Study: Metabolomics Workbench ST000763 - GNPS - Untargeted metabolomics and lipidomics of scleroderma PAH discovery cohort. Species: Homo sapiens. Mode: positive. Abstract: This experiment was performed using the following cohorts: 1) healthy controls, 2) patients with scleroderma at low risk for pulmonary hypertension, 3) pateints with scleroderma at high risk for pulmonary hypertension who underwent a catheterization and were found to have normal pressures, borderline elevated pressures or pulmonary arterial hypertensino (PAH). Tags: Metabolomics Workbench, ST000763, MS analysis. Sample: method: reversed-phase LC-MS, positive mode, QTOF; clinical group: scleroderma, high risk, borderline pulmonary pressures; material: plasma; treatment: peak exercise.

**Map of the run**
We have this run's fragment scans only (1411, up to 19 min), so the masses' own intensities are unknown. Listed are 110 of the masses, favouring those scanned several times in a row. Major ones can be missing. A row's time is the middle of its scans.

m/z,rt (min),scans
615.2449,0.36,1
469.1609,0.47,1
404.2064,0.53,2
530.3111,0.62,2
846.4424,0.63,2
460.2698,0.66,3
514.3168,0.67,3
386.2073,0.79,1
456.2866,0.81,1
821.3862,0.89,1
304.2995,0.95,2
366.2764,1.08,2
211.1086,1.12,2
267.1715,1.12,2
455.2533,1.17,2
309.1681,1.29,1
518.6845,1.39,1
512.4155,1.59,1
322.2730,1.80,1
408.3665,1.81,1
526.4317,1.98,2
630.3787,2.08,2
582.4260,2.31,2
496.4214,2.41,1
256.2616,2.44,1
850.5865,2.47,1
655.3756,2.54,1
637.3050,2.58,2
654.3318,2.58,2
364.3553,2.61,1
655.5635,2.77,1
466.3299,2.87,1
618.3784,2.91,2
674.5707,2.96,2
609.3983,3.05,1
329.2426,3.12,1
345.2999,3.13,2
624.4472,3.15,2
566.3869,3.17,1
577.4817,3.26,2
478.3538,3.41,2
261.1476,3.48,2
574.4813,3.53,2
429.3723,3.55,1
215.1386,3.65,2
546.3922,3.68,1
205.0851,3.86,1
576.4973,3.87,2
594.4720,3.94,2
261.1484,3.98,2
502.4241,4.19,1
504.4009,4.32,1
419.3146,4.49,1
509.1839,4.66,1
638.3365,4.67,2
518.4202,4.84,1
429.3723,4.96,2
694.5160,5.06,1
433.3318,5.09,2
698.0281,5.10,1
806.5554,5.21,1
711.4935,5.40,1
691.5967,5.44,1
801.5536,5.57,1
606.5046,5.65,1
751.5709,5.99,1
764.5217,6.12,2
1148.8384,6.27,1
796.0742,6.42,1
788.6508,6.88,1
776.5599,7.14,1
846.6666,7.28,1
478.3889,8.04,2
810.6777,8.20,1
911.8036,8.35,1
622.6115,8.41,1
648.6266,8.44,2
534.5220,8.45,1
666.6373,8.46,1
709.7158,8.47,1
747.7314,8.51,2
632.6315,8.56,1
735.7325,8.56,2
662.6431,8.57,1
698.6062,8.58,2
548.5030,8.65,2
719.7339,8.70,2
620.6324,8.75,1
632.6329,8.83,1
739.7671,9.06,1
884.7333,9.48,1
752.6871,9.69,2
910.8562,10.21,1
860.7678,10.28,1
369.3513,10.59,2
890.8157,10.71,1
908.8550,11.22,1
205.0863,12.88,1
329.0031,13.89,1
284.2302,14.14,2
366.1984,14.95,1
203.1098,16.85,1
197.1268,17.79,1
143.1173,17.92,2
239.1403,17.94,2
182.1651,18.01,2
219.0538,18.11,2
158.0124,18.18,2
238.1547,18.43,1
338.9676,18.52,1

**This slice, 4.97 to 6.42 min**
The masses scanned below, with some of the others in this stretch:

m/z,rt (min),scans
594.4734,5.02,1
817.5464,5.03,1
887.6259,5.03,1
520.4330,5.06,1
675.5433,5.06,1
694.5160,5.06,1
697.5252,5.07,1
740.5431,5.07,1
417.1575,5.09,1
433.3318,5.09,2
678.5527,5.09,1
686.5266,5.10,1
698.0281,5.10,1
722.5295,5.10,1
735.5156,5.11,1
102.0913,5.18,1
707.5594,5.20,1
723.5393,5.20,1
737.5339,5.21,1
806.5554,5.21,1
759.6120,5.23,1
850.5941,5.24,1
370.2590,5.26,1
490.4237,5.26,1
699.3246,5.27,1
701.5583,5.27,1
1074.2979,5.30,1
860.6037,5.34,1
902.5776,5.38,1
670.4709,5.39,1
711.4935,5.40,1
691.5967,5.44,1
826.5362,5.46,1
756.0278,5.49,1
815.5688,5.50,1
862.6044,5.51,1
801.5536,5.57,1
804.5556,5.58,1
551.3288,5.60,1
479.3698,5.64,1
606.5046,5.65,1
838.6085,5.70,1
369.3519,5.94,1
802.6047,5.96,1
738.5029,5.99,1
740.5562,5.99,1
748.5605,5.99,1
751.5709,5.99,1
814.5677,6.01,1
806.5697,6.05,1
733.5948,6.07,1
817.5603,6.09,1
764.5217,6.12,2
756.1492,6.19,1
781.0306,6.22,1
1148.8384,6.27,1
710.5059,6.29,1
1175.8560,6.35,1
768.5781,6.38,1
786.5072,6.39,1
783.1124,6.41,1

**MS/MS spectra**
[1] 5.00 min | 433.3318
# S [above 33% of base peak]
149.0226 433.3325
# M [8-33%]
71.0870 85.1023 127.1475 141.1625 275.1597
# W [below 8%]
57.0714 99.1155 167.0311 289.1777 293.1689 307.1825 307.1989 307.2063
Ion formula C27H45O4+; adduct and structure open. A better scan would help confirm this. (p = 0.96).
Fragment ions: m/z 85.1023 C6H13+ | m/z 127.1475 C9H19+ | m/z 149.0226 C8H5O3+ | m/z 289.1777 C18H25O3+ | m/z 433.3325 C27H45O4+ (precursor)

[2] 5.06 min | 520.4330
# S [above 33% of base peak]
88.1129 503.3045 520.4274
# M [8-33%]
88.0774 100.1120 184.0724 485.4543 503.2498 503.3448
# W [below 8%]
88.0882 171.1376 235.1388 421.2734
Small ions: 100.1120 C6H14N+, 88.1129 C5H14N+, 88.0882 C3H10N3+. No confident formula. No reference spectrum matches.

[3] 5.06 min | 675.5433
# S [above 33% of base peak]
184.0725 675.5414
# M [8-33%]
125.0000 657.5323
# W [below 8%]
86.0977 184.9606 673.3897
Lipid: SM 32:1;O2 (C37H75N2O6P, [M+H]+). Sum composition; the individual chains are not resolved.
Fragment ions: m/z 86.0977 C5H12N+ | m/z 125.0000 C2H6O4P+ | m/z 184.0725 C5H15NO4P+ | m/z 657.5323 C37H74N2O5P+ | m/z 675.5414 C37H76N2O6P+ (precursor)

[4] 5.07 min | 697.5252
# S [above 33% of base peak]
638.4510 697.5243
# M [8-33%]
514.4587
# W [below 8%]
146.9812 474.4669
Elutes with scan 3, and together they fit one molecule, C37H75N2O6P, as [M+H]+ there and [M+Na]+ here. [M+Na]+ of SM 32:1;O2, C37H75N2O6P. (p = 0.96).
Fragment ions: m/z 638.4510 C34H66NNaO6P+ | m/z 697.5243 C37H75N2NaO6P+ (precursor)

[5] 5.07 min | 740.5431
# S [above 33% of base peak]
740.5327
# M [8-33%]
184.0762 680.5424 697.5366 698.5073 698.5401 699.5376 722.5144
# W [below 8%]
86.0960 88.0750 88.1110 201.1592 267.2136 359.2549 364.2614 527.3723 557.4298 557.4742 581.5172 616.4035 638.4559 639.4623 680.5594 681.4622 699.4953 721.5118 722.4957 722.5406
Mass differences fit HNCO to 697.5366. Small ions: 88.1110 C5H14N+, 86.0960 C5H12N+. No confident formula. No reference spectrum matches.

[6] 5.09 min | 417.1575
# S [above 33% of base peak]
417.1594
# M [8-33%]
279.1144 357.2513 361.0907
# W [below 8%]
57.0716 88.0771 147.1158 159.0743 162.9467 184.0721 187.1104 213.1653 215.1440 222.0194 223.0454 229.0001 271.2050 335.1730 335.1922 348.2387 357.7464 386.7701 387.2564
Tentative composition C19H31O6P2+.

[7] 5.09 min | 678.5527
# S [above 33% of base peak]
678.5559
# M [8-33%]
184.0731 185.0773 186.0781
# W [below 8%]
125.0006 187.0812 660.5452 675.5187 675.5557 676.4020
Tentative formulas, best first: C36H77N3O6P+, score 0.51. Top candidate: [M+H]+ of C36H76N3O6P. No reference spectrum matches.

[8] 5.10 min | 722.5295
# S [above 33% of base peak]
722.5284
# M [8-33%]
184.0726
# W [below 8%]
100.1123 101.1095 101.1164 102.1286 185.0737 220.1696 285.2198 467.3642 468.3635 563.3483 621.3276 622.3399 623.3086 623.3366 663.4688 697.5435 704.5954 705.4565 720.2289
Tentative composition C38H77NO9P+. A better scan would help confirm this. (p = 0.72).
Fragment ions: m/z 100.1123 C6H14N+ | m/z 102.1286 C6H16N+ | m/z 184.0726 C5H15NO4P+ | m/z 722.5284 C38H77NO9P+ (precursor)

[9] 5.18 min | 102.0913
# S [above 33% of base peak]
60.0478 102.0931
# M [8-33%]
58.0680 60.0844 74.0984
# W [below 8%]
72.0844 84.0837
Tentative composition C5H12NO+.

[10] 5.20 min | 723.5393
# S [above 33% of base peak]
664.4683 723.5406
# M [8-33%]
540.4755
A weak lead: SM 34:2;O2, C39H77N2O6P, [M+Na]+. (p = 0.55).
Fragment ions: m/z 664.4683 C36H68NNaO6P+ | m/z 723.5406 C39H77N2NaO6P+ (precursor)

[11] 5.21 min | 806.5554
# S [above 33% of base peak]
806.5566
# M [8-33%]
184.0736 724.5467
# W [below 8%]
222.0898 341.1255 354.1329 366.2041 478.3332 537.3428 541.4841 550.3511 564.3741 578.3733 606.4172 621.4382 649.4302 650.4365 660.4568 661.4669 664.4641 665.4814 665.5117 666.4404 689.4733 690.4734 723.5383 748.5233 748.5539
Tentative composition C42H81NO11P+. (p = 0.51).
Fragment ions: m/z 184.0736 C5H15NO4P+ | m/z 478.3332 C24H49NO6P+ | m/z 541.4841 C33H65O5+ | m/z 550.3511 C27H53NO8P+ | m/z 650.4365 C33H65NO9P+ | m/z 660.4568 C35H67NO8P+ | m/z 665.5117 C36H74O8P+ | m/z 689.4733 C37H70O9P+ | m/z 724.5467 C38H79NO9P+ | m/z 806.5566 C42H81NO11P+ (precursor)

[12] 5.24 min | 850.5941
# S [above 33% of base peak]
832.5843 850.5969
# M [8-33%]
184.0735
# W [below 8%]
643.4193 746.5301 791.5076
Likely the lipid PC 40:6;O (C48H84NO9P, [M+H]+). (p = 0.85).
Fragment ions: m/z 184.0735 C5H15NO4P+ | m/z 832.5843 C48H83NO8P+ | m/z 850.5969 C48H85NO9P+ (precursor)

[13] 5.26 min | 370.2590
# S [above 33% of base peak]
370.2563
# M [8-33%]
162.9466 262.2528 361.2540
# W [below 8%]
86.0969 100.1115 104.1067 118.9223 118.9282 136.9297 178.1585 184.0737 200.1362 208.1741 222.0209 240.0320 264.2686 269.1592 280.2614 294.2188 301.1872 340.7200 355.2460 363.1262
Small ions: 100.1115 C6H14N+, 86.0969 C5H12N+. No confident formula. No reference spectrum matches.

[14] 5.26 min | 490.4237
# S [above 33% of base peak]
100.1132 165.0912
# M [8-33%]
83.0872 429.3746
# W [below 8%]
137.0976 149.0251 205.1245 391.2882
Tentative formulas, best first: C31H56NO3+, score 0.68. Assuming C31H56NO3+: assigned product ions: 429.3746 C29H49O2+, 165.0912 C10H13O2+, 100.1132 C6H14N+. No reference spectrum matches.

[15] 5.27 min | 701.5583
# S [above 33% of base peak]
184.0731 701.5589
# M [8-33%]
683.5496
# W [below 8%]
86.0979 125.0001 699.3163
Elutes with scan 10, and together they fit one molecule, C39H77N2O6P, as [M+Na]+ there and [M+H]+ here. [M+H]+ of SM 34:2;O2, C39H77N2O6P (rule-based lipid annotation).
Fragment ions: m/z 125.0001 C2H6O4P+ | m/z 184.0731 C5H15NO4P+ | m/z 683.5496 C39H76N2O5P+ | m/z 701.5589 C39H78N2O6P+ (precursor)

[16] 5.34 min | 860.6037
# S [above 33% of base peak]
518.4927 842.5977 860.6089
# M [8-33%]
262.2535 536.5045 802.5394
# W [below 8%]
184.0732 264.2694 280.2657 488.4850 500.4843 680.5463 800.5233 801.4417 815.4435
A weak lead: Hex2Cer 34:2;O2, C46H85NO13, [M+H]+. (p = 0.82).
Fragment ions: m/z 262.2535 C18H32N+ | m/z 264.2694 C18H34N+ | m/z 500.4843 C34H62NO+ | m/z 518.4927 C34H64NO2+ | m/z 536.5045 C34H66NO3+ | m/z 680.5463 C40H74NO7+ | m/z 842.5977 C46H84NO12+ | m/z 860.6089 C46H86NO13+ (precursor)

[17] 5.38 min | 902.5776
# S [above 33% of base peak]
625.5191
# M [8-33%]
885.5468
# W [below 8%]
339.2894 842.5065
Ion C47H85NO13P+, likely [M+NH4]+ of C47H81O13P; structure open. (p = 1.00). Likely class: Glycerophospholipids.
Fragment ions: m/z 339.2894 C21H39O3+ | m/z 885.5468 C47H82O13P+

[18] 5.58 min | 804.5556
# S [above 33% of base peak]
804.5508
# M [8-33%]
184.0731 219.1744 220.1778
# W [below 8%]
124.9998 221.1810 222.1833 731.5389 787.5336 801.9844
Lipid: PC 38:7 (C46H78NO8P, [M+H]+). Sum composition; the individual chains are not resolved.
Fragment ions: m/z 184.0731 C5H15NO4P+ | m/z 219.1744 C15H23O+ | m/z 787.5336 C46H76O8P+ | m/z 804.5508 C46H79NO8P+ (precursor)

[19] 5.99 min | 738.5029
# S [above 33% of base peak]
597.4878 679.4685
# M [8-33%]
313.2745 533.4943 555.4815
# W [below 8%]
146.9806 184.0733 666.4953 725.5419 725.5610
Ion formula C41H73NO8P+; adduct and structure open. (p = 0.98). Likely class: Glycerophospholipids.
Fragment ions: m/z 184.0733 C5H15NO4P+ | m/z 313.2745 C19H37O3+ | m/z 533.4943 C35H65O3+ | m/z 597.4878 C39H65O4+ | m/z 679.4685 C39H68O7P+

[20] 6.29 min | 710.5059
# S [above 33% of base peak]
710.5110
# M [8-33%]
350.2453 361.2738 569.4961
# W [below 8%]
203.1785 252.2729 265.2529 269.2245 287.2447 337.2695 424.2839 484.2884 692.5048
Ion formula C40H73NO7P+; adduct and structure open. (p = 0.99). Likely class: Glycerophospholipids.
Fragment ions: m/z 203.1785 C15H23+ | m/z 265.2529 C18H33O+ | m/z 361.2738 C23H37O3+ | m/z 569.4961 C38H65O3+ | m/z 692.5048 C40H71NO6P+ | m/z 710.5110 C40H73NO7P+ (precursor)

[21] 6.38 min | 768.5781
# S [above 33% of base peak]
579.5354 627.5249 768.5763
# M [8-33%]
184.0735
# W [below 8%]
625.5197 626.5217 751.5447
Ion formula C40H83NO10P+; adduct and structure open. (p = 0.99). Likely class: Glycerophospholipids.
Fragment ions: m/z 184.0735 C5H15NO4P+ | m/z 579.5354 C37H71O4+ | m/z 751.5447 C40H80O10P+ | m/z 768.5763 C40H83NO10P+ (precursor)

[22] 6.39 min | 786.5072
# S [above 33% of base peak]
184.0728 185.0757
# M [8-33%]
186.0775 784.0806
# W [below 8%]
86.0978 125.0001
Precursor ion composition C45H73NO8P+; no structure assigned.
Fragment ions: m/z 125.0001 C2H6O4P+ | m/z 184.0728 C5H15NO4P+

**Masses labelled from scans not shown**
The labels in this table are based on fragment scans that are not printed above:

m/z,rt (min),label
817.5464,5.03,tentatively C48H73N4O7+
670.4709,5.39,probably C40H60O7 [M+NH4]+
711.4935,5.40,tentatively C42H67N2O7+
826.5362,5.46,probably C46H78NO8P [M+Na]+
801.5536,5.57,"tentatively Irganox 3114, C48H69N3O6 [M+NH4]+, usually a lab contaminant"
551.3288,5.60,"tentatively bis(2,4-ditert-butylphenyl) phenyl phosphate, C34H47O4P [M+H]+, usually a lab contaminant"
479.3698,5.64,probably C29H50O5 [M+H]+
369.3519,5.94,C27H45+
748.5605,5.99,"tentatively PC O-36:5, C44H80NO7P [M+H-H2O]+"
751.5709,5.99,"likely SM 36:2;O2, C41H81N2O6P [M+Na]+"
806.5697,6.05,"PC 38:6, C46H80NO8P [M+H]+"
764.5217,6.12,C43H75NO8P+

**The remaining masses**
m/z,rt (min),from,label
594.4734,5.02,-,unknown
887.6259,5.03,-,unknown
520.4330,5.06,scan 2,unknown
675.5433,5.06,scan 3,"SM 32:1;O2, C37H75N2O6P [M+H]+"
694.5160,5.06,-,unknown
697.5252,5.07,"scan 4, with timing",probably [M+Na]+ of the molecule that gives 675.5433 (SM 32:1;O2)
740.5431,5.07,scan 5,unknown
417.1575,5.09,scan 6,tentatively C19H31O6P2+
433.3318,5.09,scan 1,probably C27H45O4+
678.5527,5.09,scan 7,unknown
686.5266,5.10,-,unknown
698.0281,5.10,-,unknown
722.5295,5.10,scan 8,tentatively C38H77NO9P+
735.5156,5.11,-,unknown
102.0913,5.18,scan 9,tentatively C5H12NO+
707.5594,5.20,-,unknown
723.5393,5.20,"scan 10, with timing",probably [M+Na]+ of the molecule that gives 701.5583 (SM 34:2;O2)
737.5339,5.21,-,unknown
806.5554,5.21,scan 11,tentatively C42H81NO11P+
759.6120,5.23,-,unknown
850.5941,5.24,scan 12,"likely PC 40:6;O, C48H84NO9P [M+H]+"
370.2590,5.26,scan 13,unknown
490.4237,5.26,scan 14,unknown
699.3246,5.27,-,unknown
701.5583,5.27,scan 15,"SM 34:2;O2, C39H77N2O6P [M+H]+"
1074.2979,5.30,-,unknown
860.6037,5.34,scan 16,"tentatively Hex2Cer 34:2;O2, C46H85NO13 [M+H]+"
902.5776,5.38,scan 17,probably C47H81O13P [M+NH4]+
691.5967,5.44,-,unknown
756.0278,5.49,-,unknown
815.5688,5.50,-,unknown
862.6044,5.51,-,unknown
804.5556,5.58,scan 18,"PC 38:7, C46H78NO8P [M+H]+"
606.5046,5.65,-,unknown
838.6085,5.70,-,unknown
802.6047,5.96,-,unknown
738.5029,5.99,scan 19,C41H73NO8P+
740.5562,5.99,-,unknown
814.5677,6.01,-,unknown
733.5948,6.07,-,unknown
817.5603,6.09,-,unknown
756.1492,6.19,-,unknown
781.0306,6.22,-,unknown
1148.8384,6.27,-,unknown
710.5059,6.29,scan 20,C40H73NO7P+
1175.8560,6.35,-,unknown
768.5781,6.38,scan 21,C40H83NO10P+
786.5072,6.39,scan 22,C45H73NO8P+
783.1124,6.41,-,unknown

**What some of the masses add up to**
- At 5.06 min, 2 masses probably come from one molecule, SM 32:1;O2 (C37H75N2O6P): 675.5433 [M+H]+ and 697.5252 [M+Na]+.
- At 5.27 min, 2 masses probably come from one molecule, SM 34:2;O2 (C39H77N2O6P): 701.5583 [M+H]+ and 723.5393 [M+Na]+.